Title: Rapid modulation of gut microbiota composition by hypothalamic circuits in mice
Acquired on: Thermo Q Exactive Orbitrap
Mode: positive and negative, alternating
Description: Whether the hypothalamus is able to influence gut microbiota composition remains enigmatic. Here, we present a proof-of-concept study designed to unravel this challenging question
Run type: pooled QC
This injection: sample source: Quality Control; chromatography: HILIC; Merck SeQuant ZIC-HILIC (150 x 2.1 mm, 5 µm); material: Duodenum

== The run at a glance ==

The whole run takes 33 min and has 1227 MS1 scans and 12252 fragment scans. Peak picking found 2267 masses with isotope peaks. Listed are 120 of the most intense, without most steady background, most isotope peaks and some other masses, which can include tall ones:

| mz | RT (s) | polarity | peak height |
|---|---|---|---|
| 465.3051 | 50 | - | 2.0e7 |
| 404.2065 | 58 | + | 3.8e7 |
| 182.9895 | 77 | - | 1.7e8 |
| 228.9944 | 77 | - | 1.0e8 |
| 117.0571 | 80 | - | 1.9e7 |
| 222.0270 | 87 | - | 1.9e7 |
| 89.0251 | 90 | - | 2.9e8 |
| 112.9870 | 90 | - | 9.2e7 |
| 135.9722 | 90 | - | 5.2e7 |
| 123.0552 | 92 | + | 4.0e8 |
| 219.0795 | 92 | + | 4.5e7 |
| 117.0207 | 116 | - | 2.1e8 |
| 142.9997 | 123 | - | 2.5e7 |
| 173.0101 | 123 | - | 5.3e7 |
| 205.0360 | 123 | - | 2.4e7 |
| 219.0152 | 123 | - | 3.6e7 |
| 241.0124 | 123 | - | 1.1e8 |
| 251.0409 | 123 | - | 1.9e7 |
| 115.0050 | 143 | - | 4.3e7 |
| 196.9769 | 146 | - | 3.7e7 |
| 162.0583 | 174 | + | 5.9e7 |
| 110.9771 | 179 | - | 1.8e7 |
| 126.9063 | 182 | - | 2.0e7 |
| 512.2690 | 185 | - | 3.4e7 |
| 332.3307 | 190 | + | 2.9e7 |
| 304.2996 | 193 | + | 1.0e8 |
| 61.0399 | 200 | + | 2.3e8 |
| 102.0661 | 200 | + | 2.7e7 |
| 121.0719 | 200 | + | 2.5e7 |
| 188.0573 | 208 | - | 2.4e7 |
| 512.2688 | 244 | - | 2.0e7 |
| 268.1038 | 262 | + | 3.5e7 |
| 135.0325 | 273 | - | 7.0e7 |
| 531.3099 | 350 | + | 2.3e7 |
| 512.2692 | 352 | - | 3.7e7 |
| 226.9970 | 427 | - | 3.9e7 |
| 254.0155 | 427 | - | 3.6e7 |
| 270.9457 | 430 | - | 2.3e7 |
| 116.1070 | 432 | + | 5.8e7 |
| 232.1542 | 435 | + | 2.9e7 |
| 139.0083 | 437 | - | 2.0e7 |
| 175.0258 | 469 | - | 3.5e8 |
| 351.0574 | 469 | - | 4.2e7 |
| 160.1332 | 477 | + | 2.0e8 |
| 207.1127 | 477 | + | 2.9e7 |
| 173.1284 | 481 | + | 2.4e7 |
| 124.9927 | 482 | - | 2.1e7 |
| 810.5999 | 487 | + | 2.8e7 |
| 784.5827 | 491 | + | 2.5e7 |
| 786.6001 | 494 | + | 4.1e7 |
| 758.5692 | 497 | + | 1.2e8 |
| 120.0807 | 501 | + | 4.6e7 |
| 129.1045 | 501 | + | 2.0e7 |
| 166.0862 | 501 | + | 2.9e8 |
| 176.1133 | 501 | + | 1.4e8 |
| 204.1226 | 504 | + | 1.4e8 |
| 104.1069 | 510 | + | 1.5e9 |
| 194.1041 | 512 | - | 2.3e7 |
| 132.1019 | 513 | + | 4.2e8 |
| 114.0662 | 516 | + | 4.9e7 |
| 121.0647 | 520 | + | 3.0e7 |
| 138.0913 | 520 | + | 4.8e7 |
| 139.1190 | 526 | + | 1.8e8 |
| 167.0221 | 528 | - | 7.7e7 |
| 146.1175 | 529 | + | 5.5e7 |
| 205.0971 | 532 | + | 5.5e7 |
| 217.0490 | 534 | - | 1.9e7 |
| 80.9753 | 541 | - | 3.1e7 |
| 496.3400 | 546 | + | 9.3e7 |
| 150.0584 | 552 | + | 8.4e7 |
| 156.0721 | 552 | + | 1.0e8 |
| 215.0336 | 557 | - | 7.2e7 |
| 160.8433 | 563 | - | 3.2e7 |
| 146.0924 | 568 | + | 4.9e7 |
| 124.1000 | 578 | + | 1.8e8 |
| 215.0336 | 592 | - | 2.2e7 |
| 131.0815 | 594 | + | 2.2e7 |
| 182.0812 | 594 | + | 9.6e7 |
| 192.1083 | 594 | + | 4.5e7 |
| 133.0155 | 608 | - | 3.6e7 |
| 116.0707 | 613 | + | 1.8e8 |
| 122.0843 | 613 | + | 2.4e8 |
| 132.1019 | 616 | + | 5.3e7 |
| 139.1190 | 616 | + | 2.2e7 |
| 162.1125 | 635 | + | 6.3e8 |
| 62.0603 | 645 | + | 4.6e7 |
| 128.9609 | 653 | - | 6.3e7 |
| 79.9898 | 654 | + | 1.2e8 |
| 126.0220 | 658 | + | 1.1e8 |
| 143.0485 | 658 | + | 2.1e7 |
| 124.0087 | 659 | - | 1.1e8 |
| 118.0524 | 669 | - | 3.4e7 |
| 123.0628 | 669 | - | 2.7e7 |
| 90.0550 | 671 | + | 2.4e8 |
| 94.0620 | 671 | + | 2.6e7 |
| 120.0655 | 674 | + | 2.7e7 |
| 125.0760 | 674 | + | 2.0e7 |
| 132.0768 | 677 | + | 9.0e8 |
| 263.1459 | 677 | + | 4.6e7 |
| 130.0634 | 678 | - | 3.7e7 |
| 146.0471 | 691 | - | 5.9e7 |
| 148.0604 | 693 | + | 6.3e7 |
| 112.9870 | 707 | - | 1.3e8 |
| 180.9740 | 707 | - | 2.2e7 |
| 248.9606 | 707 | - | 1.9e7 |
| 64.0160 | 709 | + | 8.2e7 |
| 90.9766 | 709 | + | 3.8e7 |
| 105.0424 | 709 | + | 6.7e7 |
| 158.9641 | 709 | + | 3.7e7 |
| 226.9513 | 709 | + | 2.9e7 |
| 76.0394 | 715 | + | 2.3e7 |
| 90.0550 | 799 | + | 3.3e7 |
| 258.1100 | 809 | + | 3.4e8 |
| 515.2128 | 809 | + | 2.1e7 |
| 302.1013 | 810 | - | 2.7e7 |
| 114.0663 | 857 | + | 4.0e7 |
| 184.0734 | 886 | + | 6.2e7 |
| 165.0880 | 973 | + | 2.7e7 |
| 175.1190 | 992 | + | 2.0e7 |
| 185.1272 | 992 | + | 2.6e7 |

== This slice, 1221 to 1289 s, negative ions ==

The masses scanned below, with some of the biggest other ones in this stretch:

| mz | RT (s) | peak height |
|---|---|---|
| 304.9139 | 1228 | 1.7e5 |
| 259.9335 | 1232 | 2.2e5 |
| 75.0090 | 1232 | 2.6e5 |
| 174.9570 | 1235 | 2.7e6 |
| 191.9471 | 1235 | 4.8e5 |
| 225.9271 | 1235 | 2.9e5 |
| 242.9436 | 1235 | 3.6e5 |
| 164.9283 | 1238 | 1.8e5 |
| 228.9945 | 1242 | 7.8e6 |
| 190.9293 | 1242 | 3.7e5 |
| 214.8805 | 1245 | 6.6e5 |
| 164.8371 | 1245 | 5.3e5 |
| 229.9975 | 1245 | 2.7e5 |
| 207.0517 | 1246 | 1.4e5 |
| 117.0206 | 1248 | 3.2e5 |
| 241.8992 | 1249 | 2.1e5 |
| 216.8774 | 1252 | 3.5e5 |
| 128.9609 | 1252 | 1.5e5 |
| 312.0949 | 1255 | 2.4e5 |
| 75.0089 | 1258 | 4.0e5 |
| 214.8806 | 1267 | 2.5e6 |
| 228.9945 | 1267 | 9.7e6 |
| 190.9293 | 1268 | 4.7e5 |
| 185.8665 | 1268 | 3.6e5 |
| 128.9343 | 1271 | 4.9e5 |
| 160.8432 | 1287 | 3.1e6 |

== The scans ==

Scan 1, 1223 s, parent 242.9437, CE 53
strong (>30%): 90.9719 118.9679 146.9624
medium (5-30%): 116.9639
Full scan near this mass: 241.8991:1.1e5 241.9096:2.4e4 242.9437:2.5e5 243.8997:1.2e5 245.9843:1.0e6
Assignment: Likely inorganic or metal-containing ion. (p = 0.65)

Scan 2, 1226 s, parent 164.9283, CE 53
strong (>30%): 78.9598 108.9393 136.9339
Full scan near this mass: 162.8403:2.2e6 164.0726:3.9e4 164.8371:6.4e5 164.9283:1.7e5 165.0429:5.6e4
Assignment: Likely inorganic or metal-containing ion. A better scan would help confirm this. (p = 0.78) The spectrum may be mixed.

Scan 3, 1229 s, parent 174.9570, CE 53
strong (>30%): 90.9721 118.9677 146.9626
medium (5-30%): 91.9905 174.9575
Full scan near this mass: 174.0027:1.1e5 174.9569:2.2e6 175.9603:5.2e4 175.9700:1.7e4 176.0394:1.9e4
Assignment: Reads as calcium adduct ion (CaC3H3O6-). (p = 0.89)

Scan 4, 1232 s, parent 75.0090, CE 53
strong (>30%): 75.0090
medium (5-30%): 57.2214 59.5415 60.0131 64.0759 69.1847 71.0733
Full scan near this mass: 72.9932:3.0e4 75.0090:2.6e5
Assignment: Ion formula probably C2H3O3-. A better scan would help confirm this.

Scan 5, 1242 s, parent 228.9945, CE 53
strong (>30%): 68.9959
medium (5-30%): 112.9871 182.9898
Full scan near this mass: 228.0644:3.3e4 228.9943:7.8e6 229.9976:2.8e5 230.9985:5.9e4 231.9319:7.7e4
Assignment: Ion formula probably C4H3F6O4-. (p = 0.84).
Annotated peaks: 68.9959 CF3- | 182.9898 C3HF6O2- loss of CH2O2

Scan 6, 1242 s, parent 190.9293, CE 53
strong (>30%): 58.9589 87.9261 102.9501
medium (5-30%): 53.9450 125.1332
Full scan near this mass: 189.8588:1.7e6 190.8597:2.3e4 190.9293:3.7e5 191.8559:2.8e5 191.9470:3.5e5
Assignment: Likely inorganic or metal-containing ion. (p = 0.65)

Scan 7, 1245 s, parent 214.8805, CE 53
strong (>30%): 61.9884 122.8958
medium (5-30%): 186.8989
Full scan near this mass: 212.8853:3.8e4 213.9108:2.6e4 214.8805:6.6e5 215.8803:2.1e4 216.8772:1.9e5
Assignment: Likely inorganic or metal-containing ion. (p = 0.80)

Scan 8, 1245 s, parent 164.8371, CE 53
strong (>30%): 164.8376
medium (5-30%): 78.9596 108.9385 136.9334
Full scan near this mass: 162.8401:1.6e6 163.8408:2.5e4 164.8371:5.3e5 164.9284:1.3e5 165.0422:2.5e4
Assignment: Likely inorganic or metal-containing ion. (p = 0.80)

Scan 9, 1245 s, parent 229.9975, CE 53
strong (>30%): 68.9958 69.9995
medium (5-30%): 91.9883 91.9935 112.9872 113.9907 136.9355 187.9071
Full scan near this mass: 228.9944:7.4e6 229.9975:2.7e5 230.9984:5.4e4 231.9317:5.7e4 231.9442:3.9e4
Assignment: Ion formula probably C4H3F6O4-. The selected precursor is its M+1 isotope peak. (p = 0.83)

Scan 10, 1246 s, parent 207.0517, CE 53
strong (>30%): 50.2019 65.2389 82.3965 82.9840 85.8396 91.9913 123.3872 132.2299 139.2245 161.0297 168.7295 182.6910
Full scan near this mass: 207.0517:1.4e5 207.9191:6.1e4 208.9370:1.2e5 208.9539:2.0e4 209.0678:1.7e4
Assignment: Ion formula probably C7H11O7-. A better scan would help confirm this. Much of the strong signal is not assigned to this ion.

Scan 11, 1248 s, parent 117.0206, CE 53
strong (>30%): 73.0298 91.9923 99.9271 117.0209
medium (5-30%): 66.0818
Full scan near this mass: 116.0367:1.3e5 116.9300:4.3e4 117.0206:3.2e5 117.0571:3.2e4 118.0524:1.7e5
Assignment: Ion formula probably C5HN4-. This ion alone may not settle the call.

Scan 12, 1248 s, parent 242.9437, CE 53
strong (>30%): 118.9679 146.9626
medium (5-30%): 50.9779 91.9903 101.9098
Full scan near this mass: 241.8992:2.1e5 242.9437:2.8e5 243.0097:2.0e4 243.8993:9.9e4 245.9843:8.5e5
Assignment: Likely inorganic or metal-containing ion. (p = 0.65)

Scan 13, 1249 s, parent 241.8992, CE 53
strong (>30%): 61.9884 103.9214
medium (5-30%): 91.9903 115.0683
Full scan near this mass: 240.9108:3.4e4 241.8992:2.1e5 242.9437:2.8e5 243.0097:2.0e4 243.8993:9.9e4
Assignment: Likely inorganic or metal-containing ion. A better scan would help confirm this. (p = 0.78)

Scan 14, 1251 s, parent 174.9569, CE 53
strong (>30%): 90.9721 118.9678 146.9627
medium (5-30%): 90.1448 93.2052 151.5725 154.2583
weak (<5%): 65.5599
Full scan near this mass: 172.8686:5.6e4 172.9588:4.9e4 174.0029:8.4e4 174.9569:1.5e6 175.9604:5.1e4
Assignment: Reads as calcium adduct ion (CaC3H3O6-). (p = 0.89)

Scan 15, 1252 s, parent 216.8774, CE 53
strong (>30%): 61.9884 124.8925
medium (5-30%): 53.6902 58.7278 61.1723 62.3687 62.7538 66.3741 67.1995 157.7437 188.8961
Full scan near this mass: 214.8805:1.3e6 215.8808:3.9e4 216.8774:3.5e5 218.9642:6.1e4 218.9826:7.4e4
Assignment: Likely inorganic or metal-containing ion. (p = 0.80)

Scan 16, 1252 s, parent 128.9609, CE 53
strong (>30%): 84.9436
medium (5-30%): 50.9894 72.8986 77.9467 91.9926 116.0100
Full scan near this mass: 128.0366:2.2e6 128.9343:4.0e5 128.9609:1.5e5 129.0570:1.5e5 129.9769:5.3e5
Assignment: Likely inorganic or metal-containing ion. A better scan would help confirm this. (p = 0.78) The spectrum may be mixed.

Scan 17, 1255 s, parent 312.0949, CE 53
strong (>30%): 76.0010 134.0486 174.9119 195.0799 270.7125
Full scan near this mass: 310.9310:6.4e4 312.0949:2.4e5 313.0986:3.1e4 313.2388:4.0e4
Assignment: [M+HCOO]- of C10H13N5O4; a weak lead is Adenosine, Nc1ncnc2c1ncn2C1OC(CO)C(O)C1O or something close to it. Much of the strong signal is not assigned to this ion.

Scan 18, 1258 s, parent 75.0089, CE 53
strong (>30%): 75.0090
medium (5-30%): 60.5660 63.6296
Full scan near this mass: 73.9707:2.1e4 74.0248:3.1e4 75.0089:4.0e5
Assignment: Ion formula C2H3O3-; adduct and structure open. A better scan would help confirm this.

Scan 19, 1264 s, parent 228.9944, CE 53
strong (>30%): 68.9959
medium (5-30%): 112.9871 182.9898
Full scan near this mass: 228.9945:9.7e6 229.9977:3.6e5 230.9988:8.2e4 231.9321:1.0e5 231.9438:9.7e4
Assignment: Ion formula probably C4H3F6O4-. (p = 0.84).
Annotated peaks: 68.9959 CF3- | 182.9898 C3HF6O2- loss of CH2O2

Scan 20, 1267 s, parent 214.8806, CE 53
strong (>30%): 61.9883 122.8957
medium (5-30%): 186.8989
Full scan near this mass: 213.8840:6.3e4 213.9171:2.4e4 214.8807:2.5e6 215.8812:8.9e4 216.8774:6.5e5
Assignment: Likely inorganic or metal-containing ion. (p = 0.80)

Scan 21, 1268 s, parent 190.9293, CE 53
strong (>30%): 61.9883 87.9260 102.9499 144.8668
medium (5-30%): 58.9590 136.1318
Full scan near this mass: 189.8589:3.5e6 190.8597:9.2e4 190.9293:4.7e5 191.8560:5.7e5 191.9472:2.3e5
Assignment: Likely inorganic or metal-containing ion. (p = 0.80)

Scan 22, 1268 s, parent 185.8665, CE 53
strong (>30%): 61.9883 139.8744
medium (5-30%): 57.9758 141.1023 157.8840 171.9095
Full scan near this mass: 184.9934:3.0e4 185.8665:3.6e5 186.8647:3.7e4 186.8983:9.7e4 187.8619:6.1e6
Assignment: Likely inorganic or metal-containing ion. A better scan would help confirm this. (p = 0.78)

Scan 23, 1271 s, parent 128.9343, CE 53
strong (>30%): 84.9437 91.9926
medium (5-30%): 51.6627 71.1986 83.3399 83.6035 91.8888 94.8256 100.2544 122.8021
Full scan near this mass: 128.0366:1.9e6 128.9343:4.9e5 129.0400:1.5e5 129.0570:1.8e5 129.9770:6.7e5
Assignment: Likely inorganic or metal-containing ion. A better scan would help confirm this. (p = 0.78) The spectrum may be mixed.

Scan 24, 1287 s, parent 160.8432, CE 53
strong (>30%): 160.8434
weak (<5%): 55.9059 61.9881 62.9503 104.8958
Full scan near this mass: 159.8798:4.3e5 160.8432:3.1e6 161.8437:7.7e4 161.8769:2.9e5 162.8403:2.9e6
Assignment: Likely inorganic or metal-containing ion. (p = 0.65)

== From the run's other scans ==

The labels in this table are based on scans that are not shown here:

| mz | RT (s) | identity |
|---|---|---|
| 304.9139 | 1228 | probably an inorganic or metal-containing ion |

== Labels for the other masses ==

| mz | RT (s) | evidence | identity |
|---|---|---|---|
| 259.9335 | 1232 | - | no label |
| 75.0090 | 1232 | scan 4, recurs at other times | tentatively C2H3O3- (perhaps background, or a peak's tail) |
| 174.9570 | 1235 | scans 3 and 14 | probably a calcium adduct ion |
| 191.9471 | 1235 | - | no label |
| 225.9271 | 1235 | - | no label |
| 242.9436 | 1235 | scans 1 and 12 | probably an inorganic or metal-containing ion |
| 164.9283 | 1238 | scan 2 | probably an inorganic or metal-containing ion |
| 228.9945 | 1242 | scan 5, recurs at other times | tentatively C4H3F6O4- (perhaps background, or a peak's tail) |
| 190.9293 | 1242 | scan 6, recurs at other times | probably an inorganic or metal-containing ion (perhaps background, or a peak's tail) |
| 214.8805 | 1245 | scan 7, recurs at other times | probably an inorganic or metal-containing ion (perhaps background, or a peak's tail) |
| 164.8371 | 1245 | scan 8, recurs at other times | probably an inorganic or metal-containing ion (perhaps background, or a peak's tail) |
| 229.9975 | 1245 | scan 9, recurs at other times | perhaps an isotope peak of C4H3F6O4- (perhaps background, or a peak's tail) |
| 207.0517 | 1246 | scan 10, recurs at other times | tentatively C7H11O7- (the spectrum may be mixed) (perhaps background, or a peak's tail) |
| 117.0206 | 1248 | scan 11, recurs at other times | tentatively C5HN4- (perhaps background, or a peak's tail) |
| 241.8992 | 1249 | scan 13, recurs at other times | probably an inorganic or metal-containing ion (perhaps background, or a peak's tail) |
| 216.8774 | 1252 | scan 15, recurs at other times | probably an inorganic or metal-containing ion (perhaps background, or a peak's tail) |
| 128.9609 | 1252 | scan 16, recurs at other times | probably an inorganic or metal-containing ion (perhaps background, or a peak's tail) |
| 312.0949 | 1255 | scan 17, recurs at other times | tentatively Adenosine or an isomer, C10H13N5O4 [M+HCOO]- (the spectrum may be mixed) (perhaps background, or a peak's tail) |
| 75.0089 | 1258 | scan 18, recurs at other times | probably C2H3O3- (perhaps background, or a peak's tail) |
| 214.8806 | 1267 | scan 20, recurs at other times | probably an inorganic or metal-containing ion (perhaps background, or a peak's tail) |
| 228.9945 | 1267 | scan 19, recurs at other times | tentatively C4H3F6O4- (perhaps background, or a peak's tail) |
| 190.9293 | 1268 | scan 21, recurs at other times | probably an inorganic or metal-containing ion (perhaps background, or a peak's tail) |
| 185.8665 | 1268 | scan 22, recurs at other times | probably an inorganic or metal-containing ion (perhaps background, or a peak's tail) |
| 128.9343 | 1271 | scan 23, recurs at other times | probably an inorganic or metal-containing ion (perhaps background, or a peak's tail) |
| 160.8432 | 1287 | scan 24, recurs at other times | probably an inorganic or metal-containing ion (perhaps background, or a peak's tail) |